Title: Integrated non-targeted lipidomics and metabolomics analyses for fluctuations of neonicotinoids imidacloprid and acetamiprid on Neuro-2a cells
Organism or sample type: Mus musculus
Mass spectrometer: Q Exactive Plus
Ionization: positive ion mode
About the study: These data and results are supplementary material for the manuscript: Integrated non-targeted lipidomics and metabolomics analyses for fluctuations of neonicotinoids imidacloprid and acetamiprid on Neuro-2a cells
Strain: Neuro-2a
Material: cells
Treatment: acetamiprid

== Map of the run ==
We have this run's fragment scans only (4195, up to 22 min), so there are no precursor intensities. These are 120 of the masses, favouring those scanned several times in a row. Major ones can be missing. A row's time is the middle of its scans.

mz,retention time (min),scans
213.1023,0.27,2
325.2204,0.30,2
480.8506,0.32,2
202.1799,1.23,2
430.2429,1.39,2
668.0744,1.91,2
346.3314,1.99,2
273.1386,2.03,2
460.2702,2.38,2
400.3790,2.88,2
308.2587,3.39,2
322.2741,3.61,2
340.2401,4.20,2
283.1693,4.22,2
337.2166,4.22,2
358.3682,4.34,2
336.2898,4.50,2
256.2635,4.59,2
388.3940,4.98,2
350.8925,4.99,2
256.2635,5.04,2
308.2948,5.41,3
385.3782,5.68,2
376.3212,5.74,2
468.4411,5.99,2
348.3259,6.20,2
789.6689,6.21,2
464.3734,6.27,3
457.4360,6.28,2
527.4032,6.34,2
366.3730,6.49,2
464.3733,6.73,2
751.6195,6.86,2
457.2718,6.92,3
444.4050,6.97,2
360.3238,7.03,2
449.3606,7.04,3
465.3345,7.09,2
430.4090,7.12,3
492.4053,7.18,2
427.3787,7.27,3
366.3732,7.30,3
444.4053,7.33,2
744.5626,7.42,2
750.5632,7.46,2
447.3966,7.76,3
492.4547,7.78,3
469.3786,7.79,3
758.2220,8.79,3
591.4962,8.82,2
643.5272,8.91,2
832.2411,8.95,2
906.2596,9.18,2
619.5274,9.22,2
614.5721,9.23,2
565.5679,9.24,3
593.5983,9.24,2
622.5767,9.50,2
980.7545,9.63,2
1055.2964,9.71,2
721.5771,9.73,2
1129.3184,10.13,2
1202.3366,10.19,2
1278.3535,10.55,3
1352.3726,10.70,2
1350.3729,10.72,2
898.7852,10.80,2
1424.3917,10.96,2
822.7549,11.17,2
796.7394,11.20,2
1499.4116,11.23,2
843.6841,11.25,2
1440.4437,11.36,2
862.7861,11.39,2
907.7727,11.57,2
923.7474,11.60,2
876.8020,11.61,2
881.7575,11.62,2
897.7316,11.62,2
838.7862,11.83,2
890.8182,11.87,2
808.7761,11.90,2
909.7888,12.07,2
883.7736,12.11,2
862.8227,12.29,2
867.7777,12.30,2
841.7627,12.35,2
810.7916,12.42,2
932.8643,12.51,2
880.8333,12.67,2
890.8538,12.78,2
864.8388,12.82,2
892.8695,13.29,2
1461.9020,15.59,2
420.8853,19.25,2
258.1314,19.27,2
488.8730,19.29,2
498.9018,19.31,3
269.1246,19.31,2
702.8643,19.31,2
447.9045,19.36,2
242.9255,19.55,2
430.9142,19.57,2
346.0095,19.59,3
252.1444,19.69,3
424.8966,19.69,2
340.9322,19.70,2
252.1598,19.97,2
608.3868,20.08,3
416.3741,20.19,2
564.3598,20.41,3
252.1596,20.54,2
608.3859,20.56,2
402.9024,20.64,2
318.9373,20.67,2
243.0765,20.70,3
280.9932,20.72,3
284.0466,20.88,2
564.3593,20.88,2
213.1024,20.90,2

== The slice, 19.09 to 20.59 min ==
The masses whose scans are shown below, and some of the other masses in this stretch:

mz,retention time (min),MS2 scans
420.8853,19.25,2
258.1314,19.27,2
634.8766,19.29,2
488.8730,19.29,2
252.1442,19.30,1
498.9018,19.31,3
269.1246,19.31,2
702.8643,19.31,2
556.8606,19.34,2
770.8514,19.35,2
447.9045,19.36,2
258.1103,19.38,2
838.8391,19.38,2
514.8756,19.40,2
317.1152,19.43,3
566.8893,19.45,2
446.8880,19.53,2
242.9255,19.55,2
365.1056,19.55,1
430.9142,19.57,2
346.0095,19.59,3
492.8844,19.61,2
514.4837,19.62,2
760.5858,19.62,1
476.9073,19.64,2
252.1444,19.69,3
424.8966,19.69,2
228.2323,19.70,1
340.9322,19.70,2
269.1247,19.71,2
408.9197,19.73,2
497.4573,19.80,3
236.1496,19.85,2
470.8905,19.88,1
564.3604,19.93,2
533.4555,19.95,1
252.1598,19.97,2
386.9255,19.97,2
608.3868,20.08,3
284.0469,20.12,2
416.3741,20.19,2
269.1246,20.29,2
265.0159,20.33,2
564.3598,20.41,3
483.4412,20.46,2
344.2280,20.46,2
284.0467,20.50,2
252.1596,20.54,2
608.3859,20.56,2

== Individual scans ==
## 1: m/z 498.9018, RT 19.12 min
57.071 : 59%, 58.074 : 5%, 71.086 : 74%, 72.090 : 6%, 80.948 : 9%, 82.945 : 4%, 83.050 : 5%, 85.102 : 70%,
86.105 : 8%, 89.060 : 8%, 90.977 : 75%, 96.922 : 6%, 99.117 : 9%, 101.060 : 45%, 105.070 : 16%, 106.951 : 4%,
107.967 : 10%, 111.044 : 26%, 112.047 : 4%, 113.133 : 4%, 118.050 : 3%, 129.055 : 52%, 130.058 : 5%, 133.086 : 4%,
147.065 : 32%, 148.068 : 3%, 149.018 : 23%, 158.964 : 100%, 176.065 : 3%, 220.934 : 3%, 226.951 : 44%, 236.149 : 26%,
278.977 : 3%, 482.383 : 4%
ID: Reads as salt cluster ion. A better scan would help confirm this.

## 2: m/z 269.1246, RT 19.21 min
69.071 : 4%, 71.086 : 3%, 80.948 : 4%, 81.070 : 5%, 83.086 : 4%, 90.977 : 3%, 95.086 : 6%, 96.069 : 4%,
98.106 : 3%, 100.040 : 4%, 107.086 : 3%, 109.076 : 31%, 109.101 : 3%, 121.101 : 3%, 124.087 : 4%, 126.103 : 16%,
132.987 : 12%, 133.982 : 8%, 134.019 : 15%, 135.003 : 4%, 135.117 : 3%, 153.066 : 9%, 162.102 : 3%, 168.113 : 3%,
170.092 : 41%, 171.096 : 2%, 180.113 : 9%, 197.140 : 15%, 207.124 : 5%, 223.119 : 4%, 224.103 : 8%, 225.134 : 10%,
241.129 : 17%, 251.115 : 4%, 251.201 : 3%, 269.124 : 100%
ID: Assigned product ions: 241.129 C10H17N4O3+, 170.092 C7H12N3O2+, 109.076 C6H9N2+. Ion C11H17N4O4+, likely [M+H]+ of C11H16N4O4; structure open. Likely class: Carboxylic acids and derivatives.
Structure candidates for C11H16N4O4 [M+H]+, most likely first:
Cn1cncc1CC(NC(=O)CCNC=O)C(=O)O (in silico): 23%
other: 77%

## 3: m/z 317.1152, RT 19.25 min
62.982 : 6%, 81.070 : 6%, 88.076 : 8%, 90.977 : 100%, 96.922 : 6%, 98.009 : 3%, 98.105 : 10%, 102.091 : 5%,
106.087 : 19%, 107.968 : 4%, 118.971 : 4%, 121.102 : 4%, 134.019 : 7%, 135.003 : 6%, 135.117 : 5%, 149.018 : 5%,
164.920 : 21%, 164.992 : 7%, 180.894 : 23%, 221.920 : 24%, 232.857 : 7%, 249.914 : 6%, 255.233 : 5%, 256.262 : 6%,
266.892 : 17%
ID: By mass alone: 135.117 C10H15+, 106.087 C4H12NO2+, 88.076 C4H10NO+, 81.070 C6H9+.

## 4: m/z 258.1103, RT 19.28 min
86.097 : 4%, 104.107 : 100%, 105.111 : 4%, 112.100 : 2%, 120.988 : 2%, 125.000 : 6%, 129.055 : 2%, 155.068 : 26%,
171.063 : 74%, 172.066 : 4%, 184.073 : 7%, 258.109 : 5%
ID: Fragments: 184.073 C5H15NO4P+, 125.000 C2H6O4P+, 104.107 C5H14NO+. Composition C8H21NO6P+; not identified further. Likely class: Glycerophospholipids.

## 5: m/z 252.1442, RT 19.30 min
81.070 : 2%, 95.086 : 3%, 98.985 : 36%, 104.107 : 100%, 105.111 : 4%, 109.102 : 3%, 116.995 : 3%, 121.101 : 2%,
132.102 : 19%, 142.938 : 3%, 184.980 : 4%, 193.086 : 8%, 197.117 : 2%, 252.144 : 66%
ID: Ion C10H22NO6+, likely [M]+ of C10H22NO6; structure open. A better scan would help confirm this.
Structure candidates for C10H22NO6 [M]+, most likely first:
C[N+](C)(C)CCOC(=O)C(O)C(O)C(O)CO (in silico): 14%
other: 86%

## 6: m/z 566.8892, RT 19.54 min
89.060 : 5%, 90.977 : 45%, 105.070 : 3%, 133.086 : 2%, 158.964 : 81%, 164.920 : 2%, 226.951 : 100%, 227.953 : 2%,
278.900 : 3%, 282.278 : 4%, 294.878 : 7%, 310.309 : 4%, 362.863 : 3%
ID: Reads as salt cluster ion.

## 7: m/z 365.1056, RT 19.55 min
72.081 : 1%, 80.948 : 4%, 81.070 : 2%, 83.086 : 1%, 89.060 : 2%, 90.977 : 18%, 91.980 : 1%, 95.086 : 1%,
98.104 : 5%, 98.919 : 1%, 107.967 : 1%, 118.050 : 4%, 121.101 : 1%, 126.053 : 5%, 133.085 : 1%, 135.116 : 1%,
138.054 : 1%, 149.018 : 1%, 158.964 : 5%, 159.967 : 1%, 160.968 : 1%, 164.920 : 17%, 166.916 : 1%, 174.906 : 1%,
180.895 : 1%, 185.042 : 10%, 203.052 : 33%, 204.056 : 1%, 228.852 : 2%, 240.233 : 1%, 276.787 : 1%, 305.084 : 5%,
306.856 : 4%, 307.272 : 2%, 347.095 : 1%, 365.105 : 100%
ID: Assigned product ions: 203.052 C6H12NaO6+, 185.042 C6H10NaO5+, 81.070 C6H9+. Ion C12H22NaO11+, likely [M+Na]+ of C12H22O11; structure open.

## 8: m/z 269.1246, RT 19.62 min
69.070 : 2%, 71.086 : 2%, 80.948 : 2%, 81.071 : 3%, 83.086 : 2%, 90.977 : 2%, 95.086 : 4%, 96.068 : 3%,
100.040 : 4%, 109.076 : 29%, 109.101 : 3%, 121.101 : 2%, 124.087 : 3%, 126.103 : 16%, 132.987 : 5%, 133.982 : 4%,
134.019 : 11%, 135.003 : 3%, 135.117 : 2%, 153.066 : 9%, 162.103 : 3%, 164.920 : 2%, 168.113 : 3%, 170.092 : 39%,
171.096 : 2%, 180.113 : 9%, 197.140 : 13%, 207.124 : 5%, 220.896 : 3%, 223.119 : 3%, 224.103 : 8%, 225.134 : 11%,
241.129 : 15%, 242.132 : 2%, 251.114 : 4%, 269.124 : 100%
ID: Assigned ions: 241.129 C10H17N4O3+, 225.134 C10H17N4O2+, 197.140 C9H17N4O+, 170.092 C7H12N3O2+, 126.103 C6H12N3+, 109.076 C6H9N2+. Ion C11H17N4O4+, likely [M+H]+ of C11H16N4O4; structure open. Likely class: Carboxylic acids and derivatives.
Structure candidates for C11H16N4O4 [M+H]+, most likely first:
Cn1cncc1CC(NC(=O)CCNC=O)C(=O)O (in silico): 23%
other: 77%

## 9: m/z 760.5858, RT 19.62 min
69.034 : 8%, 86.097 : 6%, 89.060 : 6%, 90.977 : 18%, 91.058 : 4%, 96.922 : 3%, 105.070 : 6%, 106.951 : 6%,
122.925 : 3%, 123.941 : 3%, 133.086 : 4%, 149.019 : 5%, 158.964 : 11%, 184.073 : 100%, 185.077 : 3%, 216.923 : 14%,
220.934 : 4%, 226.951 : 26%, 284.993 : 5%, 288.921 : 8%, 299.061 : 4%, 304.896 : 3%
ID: Assigned ions: 184.073 C5H15NO4P+, 69.034 C4H5O+. phosphatidylcholine; PC 34:1; C42H82NO8P; [M+H]+. Only the total of carbons and double bonds is known.

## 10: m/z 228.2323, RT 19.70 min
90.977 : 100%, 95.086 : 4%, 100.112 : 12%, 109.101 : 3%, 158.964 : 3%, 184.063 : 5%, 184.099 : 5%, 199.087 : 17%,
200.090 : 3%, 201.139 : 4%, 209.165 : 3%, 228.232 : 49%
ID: Best ion formula, uncertain: C14H30NO+. The call may need more than this one scan. Some main peaks are unassigned, so the spectrum may be mixed.

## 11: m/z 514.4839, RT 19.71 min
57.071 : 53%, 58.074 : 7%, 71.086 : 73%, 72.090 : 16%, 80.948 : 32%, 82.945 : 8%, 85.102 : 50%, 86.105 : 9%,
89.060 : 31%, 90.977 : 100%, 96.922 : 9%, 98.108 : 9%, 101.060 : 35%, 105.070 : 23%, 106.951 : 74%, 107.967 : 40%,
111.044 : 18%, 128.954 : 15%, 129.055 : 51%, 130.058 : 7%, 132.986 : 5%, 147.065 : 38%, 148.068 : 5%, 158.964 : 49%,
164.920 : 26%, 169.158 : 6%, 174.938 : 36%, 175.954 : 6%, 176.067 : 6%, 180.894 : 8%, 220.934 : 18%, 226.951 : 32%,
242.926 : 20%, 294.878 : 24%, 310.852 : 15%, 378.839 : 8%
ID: By mass alone: 129.055 C6H9O3+, 101.060 C5H9O2+, 89.060 C4H9O2+, 85.102 C6H13+, 71.086 C5H11+.

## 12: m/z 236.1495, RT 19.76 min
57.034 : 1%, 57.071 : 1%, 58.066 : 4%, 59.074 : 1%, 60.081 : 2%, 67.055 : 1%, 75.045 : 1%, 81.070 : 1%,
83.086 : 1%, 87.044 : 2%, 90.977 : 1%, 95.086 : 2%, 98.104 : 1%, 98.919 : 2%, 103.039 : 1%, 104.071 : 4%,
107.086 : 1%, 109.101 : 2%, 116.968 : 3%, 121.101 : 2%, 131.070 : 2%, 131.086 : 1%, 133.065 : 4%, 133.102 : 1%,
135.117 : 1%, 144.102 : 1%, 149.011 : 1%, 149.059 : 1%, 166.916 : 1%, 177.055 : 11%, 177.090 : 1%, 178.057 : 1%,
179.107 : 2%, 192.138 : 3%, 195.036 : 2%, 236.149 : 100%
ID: Best ion formula, uncertain: C10H22NO5+. The call may need more than this one scan.

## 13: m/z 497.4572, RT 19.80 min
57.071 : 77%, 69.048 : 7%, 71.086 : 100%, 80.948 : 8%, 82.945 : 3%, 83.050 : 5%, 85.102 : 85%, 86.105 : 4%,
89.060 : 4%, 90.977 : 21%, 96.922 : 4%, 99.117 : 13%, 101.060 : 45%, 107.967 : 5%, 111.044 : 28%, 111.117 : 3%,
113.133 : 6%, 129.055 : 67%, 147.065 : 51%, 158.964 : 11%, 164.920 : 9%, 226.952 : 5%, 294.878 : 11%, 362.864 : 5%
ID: By mass alone: 129.055 C6H9O3+, 111.044 C6H7O2+, 101.060 C5H9O2+, 85.102 C6H13+, 71.086 C5H11+.

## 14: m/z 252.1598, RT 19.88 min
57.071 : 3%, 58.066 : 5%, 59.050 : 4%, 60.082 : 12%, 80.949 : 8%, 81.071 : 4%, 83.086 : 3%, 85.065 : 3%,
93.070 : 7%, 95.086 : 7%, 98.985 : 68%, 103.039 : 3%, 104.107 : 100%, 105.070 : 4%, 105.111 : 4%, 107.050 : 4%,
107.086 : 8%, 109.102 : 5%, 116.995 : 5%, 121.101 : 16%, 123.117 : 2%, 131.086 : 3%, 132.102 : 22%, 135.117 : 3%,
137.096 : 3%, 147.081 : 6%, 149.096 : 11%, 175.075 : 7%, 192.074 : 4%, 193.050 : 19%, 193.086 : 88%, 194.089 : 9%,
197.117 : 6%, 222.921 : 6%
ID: Losses from the precursor: C3H9N to 193.086. By mass alone: 149.096 C10H13O+, 132.102 C6H14NO2+, 121.101 C9H13+, 107.086 C8H11+, 104.107 C5H14NO+.

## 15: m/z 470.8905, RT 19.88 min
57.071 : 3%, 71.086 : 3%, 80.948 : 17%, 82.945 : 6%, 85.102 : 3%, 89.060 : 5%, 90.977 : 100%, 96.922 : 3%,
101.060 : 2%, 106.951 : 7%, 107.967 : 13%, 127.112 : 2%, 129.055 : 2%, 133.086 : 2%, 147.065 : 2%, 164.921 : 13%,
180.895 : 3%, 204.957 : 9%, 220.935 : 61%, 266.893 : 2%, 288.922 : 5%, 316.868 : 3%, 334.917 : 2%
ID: Reads as inorganic or metal-containing ion.

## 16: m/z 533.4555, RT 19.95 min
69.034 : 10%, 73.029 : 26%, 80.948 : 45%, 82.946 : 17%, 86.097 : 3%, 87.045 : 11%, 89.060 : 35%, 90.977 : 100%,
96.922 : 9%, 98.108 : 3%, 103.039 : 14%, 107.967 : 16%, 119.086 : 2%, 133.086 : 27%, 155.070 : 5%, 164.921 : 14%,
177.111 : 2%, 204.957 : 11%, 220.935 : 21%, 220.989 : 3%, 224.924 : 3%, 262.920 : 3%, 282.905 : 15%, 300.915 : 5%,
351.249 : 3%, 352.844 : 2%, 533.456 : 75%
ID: Best ion formula, uncertain: C32H62NaO4+. This ion alone may not settle the call. Some main peaks are unassigned, so the spectrum may be mixed.

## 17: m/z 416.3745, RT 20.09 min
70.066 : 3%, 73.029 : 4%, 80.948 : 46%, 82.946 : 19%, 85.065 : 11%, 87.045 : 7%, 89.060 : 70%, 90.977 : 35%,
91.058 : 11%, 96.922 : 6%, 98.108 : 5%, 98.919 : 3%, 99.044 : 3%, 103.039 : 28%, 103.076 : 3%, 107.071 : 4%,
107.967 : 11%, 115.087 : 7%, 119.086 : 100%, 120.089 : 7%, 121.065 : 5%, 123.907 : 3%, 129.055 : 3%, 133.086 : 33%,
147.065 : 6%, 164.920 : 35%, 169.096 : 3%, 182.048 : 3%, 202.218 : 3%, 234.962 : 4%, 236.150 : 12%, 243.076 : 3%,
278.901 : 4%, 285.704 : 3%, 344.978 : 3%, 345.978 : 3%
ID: Best ion formula, uncertain: C24H50NO4+.

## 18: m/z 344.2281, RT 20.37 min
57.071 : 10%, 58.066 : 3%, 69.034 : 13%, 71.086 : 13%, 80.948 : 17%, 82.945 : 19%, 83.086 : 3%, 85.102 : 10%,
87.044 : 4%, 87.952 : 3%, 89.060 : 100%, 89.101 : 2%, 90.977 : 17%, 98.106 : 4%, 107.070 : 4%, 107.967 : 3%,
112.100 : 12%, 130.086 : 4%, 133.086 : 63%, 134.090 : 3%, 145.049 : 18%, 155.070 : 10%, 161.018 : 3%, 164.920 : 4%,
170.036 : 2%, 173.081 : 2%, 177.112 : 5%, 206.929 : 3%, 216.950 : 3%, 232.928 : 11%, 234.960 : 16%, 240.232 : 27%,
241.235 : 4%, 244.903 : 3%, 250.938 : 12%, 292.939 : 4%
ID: Fragments: 133.086 C6H13O3+, 89.060 C4H9O2+. Best structure, with high confidence: heptaethylene glycol, OCCOCCOCCOCCOCCOCCOCCO (C14H30O8, [M+NH4]+).
Structure candidates for C14H30O8 [M+NH4]+, most likely first:
heptaethylene glycol, OCCOCCOCCOCCOCCOCCOCCO: 100%
other: 0%

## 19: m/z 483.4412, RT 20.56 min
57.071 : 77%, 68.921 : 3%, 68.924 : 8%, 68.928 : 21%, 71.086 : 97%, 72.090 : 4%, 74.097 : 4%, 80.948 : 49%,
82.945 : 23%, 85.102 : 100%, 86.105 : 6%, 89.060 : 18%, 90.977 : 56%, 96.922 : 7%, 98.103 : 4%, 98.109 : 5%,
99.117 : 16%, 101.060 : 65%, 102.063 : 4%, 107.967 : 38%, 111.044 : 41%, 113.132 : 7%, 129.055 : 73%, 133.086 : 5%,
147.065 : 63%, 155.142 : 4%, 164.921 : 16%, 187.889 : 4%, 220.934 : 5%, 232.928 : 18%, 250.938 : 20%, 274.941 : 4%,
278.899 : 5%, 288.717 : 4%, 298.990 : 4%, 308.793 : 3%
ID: Ion C30H59O4+, likely [M+H]+ of C30H58O4; structure open. Likely class: Fatty Acyls.
Structure candidates for C30H58O4 [M+H]+, most likely first:
bis(10-methylundecyl) hexanedioate, CC(C)CCCCCCCCCOC(=O)CCCCC(=O)OCCCCCCCCCC(C)C: 18%
didodecyl hexanedioate, CCCCCCCCCCCCOC(=O)CCCCC(=O)OCCCCCCCCCCCC: 11%
other: 71%

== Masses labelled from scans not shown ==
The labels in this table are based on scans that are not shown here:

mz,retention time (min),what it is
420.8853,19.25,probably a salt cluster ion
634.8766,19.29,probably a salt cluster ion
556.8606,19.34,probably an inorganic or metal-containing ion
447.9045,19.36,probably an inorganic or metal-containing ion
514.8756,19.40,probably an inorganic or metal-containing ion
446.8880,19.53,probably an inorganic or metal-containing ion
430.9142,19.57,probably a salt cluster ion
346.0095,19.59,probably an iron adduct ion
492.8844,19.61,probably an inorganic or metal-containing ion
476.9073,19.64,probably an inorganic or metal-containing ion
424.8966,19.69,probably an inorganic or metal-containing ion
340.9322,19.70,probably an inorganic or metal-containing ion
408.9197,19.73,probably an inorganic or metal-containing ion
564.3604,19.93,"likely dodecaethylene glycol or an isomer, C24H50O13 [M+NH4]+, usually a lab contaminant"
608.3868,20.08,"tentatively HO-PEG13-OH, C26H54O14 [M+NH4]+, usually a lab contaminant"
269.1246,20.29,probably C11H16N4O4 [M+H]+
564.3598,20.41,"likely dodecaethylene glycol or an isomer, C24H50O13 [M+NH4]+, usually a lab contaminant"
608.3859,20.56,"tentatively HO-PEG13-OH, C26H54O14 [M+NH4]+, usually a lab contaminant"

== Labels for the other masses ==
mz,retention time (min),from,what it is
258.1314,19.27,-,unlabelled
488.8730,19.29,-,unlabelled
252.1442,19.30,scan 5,probably C10H22NO6 [M]+
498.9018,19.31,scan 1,probably a salt cluster ion
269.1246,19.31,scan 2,probably C11H16N4O4 [M+H]+
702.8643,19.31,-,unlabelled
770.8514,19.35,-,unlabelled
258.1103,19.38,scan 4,C8H21NO6P+
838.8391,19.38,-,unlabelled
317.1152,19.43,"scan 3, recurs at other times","unlabelled (perhaps background, or a peak's tail)"
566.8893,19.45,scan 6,probably a salt cluster ion
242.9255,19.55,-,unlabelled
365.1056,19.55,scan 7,probably C12H22O11 [M+Na]+
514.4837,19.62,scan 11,unlabelled
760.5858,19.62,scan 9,"PC 34:1, C42H82NO8P [M+H]+"
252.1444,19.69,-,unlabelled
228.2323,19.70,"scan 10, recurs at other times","tentatively C14H30NO+ (the spectrum may be mixed) (perhaps background, or a peak's tail)"
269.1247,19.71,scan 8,probably C11H16N4O4 [M+H]+
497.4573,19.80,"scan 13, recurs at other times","unlabelled (perhaps background, or a peak's tail)"
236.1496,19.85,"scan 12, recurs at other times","tentatively C10H22NO5+ (perhaps background, or a peak's tail)"
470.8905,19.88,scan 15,probably an inorganic or metal-containing ion
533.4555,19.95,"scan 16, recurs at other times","tentatively C32H62NaO4+ (the spectrum may be mixed) (perhaps background, or a peak's tail)"
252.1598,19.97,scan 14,unlabelled
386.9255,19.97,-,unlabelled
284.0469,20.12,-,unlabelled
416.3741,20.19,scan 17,tentatively C24H50NO4+
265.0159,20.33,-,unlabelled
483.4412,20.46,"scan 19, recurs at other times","probably C30H58O4 [M+H]+ (perhaps background, or a peak's tail)"
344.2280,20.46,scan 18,"heptaethylene glycol, C14H30O8 [M+NH4]+, usually a lab contaminant"
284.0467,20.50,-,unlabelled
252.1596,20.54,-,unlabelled